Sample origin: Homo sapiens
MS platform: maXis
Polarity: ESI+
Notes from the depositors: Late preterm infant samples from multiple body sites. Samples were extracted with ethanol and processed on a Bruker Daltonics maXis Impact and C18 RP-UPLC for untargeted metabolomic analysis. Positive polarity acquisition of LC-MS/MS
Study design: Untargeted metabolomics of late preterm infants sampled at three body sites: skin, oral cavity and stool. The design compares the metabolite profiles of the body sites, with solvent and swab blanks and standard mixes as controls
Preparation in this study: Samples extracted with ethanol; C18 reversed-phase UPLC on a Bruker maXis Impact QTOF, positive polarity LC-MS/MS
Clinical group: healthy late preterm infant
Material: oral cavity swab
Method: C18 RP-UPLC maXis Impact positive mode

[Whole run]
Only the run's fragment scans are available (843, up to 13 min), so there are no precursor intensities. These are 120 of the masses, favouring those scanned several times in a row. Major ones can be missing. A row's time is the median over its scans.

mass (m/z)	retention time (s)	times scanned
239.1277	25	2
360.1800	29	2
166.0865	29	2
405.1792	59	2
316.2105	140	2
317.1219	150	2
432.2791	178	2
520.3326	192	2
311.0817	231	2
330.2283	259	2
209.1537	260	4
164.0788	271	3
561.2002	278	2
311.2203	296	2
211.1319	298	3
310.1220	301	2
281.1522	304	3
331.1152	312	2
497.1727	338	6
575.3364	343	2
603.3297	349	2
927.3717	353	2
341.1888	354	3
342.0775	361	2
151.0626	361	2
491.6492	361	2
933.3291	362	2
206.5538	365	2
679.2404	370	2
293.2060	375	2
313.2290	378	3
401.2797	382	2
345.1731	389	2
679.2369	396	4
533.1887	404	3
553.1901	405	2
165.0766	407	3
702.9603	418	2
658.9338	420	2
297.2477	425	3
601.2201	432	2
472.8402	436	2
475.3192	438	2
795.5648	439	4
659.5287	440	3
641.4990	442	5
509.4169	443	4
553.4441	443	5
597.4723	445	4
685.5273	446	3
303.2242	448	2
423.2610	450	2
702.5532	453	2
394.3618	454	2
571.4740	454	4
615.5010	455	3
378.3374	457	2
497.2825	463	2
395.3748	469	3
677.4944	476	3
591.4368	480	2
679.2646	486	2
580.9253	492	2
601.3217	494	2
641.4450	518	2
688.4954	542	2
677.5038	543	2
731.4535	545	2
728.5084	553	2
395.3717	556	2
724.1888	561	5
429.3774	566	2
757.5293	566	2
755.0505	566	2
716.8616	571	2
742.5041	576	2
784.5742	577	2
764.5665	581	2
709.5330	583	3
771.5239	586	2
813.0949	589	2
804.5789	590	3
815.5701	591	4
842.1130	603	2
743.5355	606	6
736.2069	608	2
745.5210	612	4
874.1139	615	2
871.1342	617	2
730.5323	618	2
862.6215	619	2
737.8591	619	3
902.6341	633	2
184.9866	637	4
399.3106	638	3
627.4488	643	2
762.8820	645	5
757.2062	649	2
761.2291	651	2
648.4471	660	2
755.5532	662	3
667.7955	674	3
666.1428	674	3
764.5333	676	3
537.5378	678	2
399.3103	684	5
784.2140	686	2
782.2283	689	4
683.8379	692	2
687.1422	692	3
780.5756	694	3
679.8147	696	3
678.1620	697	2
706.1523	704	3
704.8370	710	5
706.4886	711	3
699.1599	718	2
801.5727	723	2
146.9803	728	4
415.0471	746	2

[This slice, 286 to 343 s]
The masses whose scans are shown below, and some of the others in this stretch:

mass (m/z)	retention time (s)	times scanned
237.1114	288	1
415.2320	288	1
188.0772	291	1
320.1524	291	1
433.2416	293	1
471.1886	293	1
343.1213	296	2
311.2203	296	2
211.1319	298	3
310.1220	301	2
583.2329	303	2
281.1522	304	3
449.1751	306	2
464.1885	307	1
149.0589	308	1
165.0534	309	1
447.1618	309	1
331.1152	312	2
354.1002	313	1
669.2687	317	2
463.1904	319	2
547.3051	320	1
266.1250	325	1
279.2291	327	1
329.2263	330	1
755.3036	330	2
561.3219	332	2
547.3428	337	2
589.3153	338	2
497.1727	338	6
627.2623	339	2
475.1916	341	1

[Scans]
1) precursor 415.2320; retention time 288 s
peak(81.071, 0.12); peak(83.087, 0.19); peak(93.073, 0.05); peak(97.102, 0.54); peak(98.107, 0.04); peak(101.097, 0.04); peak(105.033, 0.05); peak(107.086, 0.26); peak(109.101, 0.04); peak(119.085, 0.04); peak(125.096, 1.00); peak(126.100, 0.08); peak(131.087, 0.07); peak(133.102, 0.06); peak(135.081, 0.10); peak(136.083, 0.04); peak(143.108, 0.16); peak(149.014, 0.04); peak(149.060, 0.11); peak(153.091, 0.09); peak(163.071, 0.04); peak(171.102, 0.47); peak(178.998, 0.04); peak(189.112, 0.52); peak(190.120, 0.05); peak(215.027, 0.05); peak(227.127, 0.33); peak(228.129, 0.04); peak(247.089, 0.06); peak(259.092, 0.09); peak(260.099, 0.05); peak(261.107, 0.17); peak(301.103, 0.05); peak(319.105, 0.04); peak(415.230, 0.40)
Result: Composition C21H35O8+; not identified further. Estimated probability 0.96.
Fragment ions: 415.230: C21H35O8+ precursor | 227.127: C12H19O4+ | 189.112: C9H17O4+ | 171.102: C9H15O3+ | 153.091: C9H13O2+ | 149.060: C9H9O2+ | 143.108: C8H15O2+ | 135.081: C9H11O+ | 133.102: C10H13+ | 131.087: C10H11+ | 125.096: C8H13O+ | 107.086: C8H11+ | 105.033: C7H5O+ | 97.102: C7H13+ | 83.087: C6H11+ | 81.071: C6H9+

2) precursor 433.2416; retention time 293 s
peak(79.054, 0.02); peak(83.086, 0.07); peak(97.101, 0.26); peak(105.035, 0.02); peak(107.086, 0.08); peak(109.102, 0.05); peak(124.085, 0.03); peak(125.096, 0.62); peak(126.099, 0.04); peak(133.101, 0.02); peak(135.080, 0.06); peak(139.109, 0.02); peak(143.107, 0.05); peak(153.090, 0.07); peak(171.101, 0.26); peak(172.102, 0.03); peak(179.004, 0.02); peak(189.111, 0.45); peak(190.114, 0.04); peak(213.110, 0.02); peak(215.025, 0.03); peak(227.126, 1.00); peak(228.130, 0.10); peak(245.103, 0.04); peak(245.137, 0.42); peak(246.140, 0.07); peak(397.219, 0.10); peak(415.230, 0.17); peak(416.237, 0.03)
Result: Tentative composition C21H37O9+.
Fragment ions: 415.230: C21H35O8+ | 397.219: C21H33O7+ | 245.137: C12H21O5+ | 227.126: C12H19O4+ | 189.111: C9H17O4+ | 171.101: C9H15O3+ | 153.090: C9H13O2+ | 143.107: C8H15O2+ | 135.080: C9H11O+ | 125.096: C8H13O+ | 109.102: C8H13+ | 107.086: C8H11+ | 97.101: C7H13+ | 83.086: C6H11+

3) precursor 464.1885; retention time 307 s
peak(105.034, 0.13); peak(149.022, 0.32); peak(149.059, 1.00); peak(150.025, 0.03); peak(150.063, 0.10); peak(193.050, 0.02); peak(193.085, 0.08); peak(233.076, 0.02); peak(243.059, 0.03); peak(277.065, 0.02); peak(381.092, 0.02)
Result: Ion C23H30NO9+, likely [M+NH4]+ of C23H26O9; structure open. Estimated probability 0.99. Likely class: Benzene and substituted derivatives.
Candidates for C23H26O9 [M+NH4]+, with the chance of each: 23% O=C(OCCOCCOC(=O)c1ccccc1C(=O)OCCOCCO)c1ccccc1 (in silico) | 77% none of these
Fragment ions: 193.085: C11H13O3+ | 149.059: C9H9O2+ | 149.022: C8H5O3+ | 105.034: C7H5O+

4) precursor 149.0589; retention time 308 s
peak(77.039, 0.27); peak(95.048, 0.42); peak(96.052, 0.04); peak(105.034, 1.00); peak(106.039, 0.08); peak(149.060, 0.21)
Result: Composition C9H9O2+; not identified further. May be an in-source fragment. Estimated probability 0.99.
Fragment ions: 149.060: C9H9O2+ precursor | 105.034: C7H5O+ | 95.048: C6H7O+ | 77.039: C6H5+

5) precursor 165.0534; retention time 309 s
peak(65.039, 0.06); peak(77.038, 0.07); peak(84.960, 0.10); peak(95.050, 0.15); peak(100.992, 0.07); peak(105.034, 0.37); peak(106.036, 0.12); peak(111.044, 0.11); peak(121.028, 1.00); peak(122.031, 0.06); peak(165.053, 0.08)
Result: Composition C9H9O3+; not identified further. Estimated probability 0.99.
Fragment ions: 165.053: C9H9O3+ precursor | 121.028: C7H5O2+ | 111.044: C6H7O2+ | 105.034: C7H5O+ | 95.050: C6H7O+ | 77.038: C6H5+ | 65.039: C5H5+

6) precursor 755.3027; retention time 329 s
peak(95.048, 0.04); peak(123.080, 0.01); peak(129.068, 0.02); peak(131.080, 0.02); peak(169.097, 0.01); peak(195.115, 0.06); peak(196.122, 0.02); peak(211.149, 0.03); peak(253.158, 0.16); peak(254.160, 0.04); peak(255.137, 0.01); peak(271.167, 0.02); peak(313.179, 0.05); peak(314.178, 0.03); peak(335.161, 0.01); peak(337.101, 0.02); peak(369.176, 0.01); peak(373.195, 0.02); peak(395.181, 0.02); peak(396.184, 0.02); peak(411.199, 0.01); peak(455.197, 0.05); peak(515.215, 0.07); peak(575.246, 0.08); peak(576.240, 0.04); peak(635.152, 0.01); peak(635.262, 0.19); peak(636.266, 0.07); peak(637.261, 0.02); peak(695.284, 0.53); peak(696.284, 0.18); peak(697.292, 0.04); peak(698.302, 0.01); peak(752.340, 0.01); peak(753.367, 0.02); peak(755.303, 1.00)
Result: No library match. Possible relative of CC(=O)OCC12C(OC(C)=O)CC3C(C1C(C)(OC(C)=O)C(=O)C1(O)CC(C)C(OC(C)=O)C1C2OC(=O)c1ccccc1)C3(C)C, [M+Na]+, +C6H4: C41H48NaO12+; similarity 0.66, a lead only. Formula: undetermined. Losses from the precursor: C2H4O2 to 695.284.

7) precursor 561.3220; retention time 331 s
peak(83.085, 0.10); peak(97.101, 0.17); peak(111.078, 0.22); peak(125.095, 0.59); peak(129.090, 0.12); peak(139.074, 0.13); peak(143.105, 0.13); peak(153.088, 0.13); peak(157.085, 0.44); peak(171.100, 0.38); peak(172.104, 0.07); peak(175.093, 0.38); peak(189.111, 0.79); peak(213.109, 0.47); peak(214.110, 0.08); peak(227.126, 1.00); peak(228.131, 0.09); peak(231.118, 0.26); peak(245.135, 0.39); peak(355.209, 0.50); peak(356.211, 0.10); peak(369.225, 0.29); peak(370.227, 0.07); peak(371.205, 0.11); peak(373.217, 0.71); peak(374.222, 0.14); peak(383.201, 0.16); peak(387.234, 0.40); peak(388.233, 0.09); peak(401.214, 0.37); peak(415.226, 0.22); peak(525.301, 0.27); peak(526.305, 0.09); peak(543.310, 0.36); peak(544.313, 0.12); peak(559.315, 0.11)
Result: Tentative composition C28H49O11+.
Fragment ions: 543.310: C28H47O10+ | 525.301: C28H45O9+ | 401.214: C20H33O8+ | 387.234: C20H35O7+ | 373.217: C19H33O7+ | 371.205: C19H31O7+ | 369.225: C20H33O6+ | 355.209: C19H31O6+ | 245.135: C19H17+ | 231.118: C18H15+ | 227.126: C12H19O4+ | 189.111: C9H17O4+ | 171.100: C9H15O3+ | 157.085: C8H13O3+ | 143.105: C8H15O2+ | 139.074: C8H11O2+ | 129.090: C7H13O2+ | 125.095: C8H13O+ | 97.101: C7H13+ | 83.085: C6H11+

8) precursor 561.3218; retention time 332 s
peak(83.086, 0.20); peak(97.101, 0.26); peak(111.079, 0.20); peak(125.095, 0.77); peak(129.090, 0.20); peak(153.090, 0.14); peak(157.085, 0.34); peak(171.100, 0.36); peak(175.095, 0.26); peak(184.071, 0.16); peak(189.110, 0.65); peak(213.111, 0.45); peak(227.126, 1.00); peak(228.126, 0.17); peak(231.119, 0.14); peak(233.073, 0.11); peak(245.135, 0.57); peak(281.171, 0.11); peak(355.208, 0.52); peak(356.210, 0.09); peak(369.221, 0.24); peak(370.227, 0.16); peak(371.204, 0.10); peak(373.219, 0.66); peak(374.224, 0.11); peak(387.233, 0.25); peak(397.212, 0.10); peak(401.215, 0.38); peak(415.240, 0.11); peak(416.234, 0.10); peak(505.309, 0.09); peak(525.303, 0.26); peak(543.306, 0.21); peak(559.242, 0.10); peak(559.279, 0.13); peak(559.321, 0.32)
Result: Tentative composition C28H49O11+.
Fragment ions: 525.303: C28H45O9+ | 401.215: C20H33O8+ | 387.233: C20H35O7+ | 373.219: C19H33O7+ | 371.204: C19H31O7+ | 355.208: C19H31O6+ | 245.135: C12H21O5+ | 231.119: C18H15+ | 227.126: C12H19O4+ | 213.111: C11H17O4+ | 175.095: C8H15O4+ | 171.100: C9H15O3+ | 157.085: C8H13O3+ | 153.090: C9H13O2+ | 129.090: C7H13O2+ | 125.095: C8H13O+ | 111.079: C7H11O+ | 97.101: C7H13+ | 83.086: C6H11+

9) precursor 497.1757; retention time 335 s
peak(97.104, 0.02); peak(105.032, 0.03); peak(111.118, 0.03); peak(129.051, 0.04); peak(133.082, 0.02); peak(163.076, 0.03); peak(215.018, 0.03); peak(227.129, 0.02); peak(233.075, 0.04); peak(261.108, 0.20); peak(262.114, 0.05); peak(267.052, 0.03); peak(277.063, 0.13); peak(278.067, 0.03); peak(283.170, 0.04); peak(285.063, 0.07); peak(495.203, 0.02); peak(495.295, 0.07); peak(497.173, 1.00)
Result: Ion C25H30NaO9+, likely [M+Na]+ of C25H30O9; structure open. Estimated probability 0.85. Likely class: Benzene and substituted derivatives. This scan alone may not settle the call.
Fragment ions: 497.173: C25H30NaO9+ precursor | 285.063: C12H13O8+ | 267.052: C12H11O7+ | 261.108: C13H18NaO4+ | 227.129: C12H19O4+ | 163.076: C10H11O2+ | 129.051: C4H10NaO3+ | 111.118: C8H15+

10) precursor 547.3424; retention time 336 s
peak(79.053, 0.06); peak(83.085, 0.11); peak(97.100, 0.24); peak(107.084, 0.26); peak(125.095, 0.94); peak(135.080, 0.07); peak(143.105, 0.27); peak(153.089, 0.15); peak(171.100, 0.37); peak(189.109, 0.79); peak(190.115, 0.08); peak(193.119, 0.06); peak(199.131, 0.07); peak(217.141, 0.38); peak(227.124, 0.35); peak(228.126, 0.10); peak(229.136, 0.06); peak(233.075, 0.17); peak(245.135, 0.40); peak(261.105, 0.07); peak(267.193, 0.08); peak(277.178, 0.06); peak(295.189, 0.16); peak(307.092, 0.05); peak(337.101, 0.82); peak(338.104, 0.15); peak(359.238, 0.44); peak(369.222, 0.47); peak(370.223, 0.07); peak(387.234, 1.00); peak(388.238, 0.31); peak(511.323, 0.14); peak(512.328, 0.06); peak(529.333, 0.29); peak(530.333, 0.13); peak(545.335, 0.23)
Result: Ion C28H51O10+, likely [M+H]+ of C28H50O10; structure open. This scan alone may not settle the call. Estimated probability 0.70.
Fragment ions: 529.333: C28H49O9+ | 511.323: C28H47O8+ | 387.234: C20H35O7+ | 295.189: C17H27O4+ | 277.178: C17H25O3+ | 267.193: C16H27O3+ | 245.135: C12H21O5+ | 217.141: C11H21O4+ | 199.131: C11H19O3+ | 171.100: C9H15O3+ | 153.089: C9H13O2+ | 143.105: C8H15O2+ | 135.080: C9H11O+ | 125.095: C8H13O+ | 107.084: C8H11+ | 97.100: C7H13+ | 83.085: C6H11+ | 79.053: C6H7+

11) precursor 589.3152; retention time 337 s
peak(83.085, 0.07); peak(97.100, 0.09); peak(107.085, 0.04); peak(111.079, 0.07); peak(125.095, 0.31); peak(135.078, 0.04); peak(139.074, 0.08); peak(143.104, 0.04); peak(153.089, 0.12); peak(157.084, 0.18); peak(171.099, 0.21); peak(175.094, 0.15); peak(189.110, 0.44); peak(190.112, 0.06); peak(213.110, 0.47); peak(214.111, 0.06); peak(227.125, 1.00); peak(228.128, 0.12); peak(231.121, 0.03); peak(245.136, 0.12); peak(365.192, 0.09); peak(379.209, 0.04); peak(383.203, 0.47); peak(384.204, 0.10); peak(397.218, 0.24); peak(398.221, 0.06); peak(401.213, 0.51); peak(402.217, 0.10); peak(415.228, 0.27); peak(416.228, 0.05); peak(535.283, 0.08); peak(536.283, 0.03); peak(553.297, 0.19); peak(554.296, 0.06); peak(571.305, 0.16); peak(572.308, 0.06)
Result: Tentative composition C29H49O12+. Another ion of the same compound would help confirm this. Estimated probability 0.71.
Fragment ions: 571.305: C29H47O11+ | 553.297: C29H45O10+ | 415.228: C21H35O8+ | 401.213: C20H33O8+ | 397.218: C21H33O7+ | 383.203: C20H31O7+ | 379.209: C21H31O6+ | 365.192: C20H29O6+ | 245.136: C12H21O5+ | 213.110: C11H17O4+ | 175.094: C8H15O4+ | 171.099: C9H15O3+ | 157.084: C8H13O3+ | 153.089: C9H13O2+ | 139.074: C8H11O2+ | 125.095: C8H13O+ | 111.079: C7H11O+ | 97.100: C7H13+ | 83.085: C6H11+

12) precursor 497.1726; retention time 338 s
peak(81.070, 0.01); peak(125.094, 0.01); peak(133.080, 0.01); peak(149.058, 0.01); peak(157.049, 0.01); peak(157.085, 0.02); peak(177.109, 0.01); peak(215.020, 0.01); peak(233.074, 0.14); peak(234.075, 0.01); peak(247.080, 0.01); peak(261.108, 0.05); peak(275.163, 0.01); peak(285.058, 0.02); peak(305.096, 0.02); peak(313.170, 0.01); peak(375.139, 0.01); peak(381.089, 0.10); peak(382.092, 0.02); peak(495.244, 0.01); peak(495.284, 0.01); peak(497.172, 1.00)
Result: Ion C25H30NaO9+, likely [M+Na]+ of C25H30O9; structure open.

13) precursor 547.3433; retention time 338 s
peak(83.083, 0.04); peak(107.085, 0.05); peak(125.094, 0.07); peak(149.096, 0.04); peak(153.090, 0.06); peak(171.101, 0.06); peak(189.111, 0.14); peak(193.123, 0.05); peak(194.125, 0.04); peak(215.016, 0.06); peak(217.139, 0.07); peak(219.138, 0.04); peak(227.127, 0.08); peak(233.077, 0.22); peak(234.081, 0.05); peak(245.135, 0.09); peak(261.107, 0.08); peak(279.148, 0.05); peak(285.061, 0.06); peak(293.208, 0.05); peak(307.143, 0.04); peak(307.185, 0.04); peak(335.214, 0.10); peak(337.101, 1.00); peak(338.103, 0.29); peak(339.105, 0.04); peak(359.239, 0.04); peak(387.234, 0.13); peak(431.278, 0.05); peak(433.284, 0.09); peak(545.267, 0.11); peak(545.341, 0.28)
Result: Tentative composition C28H51O10+. This scan alone may not settle the call. Much of the strong signal is not assigned to this ion.

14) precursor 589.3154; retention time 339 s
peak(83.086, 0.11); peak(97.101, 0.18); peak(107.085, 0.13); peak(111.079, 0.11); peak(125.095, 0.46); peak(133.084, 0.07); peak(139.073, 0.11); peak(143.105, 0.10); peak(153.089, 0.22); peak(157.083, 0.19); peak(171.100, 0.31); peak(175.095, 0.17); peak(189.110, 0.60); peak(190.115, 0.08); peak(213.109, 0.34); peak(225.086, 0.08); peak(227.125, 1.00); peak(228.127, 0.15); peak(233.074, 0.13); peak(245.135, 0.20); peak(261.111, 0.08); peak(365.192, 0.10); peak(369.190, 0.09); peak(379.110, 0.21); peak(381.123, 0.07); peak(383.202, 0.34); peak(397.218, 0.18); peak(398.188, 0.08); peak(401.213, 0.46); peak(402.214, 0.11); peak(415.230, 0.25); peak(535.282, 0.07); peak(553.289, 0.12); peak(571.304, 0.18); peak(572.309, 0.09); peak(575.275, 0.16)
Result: Tentative composition C29H49O12+. Another ion of the same compound would help confirm this. Estimated probability 0.75.
Fragment ions: 415.230: C21H35O8+ | 401.213: C20H33O8+ | 397.218: C21H33O7+ | 383.202: C20H31O7+ | 369.190: C19H29O7+ | 365.192: C20H29O6+ | 261.111: C15H17O4+ | 245.135: C12H21O5+ | 227.125: C12H19O4+ | 189.110: C9H17O4+ | 175.095: C8H15O4+ | 171.100: C9H15O3+ | 143.105: C8H15O2+ | 133.084: C6H13O3+ | 125.095: C8H13O+ | 111.079: C7H11O+ | 107.085: C8H11+ | 97.101: C7H13+ | 83.086: C6H11+

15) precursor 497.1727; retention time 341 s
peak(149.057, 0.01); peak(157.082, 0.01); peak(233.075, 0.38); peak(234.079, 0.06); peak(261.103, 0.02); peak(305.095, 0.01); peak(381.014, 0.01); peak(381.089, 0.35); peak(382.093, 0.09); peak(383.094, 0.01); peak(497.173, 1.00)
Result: Tentative composition C25H30NaO9+. This scan alone may not settle the call.

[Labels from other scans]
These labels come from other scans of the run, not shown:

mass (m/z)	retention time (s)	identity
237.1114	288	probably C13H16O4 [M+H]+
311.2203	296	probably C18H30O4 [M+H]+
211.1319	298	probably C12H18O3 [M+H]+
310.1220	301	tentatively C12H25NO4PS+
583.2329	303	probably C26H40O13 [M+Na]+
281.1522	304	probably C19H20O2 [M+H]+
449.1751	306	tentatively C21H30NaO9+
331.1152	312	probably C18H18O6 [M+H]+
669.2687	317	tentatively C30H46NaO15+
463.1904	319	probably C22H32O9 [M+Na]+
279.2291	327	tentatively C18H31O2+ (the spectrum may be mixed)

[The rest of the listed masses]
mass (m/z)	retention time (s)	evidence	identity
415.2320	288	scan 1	C21H35O8+
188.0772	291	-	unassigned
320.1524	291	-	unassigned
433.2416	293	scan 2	tentatively C21H37O9+
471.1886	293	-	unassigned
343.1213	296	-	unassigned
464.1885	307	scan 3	probably C23H26O9 [M+NH4]+
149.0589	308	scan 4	C9H9O2+
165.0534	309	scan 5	C9H9O3+
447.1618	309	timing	probably [M+H]+ of the molecule that gives 464.1885 (C23H26O9)
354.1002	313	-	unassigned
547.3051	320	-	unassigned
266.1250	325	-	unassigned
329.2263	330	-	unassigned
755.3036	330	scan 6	unassigned
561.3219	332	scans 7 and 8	tentatively C28H49O11+
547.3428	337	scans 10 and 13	probably C28H50O10 [M+H]+
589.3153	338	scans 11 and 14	tentatively C29H49O12+
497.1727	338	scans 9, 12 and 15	probably C25H30O9 [M+Na]+
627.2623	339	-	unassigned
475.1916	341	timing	probably [M+H]+ of the molecule that gives 497.1727 (C25H30O9)

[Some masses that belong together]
- At 307 s, 2 masses probably come from one molecule, C23H26O9: 464.1885 [M+NH4]+ and 447.1618 [M+H]+.
- At 338 s, 2 masses probably come from one molecule, C25H30O9: 497.1727 [M+Na]+ and 475.1916 [M+H]+.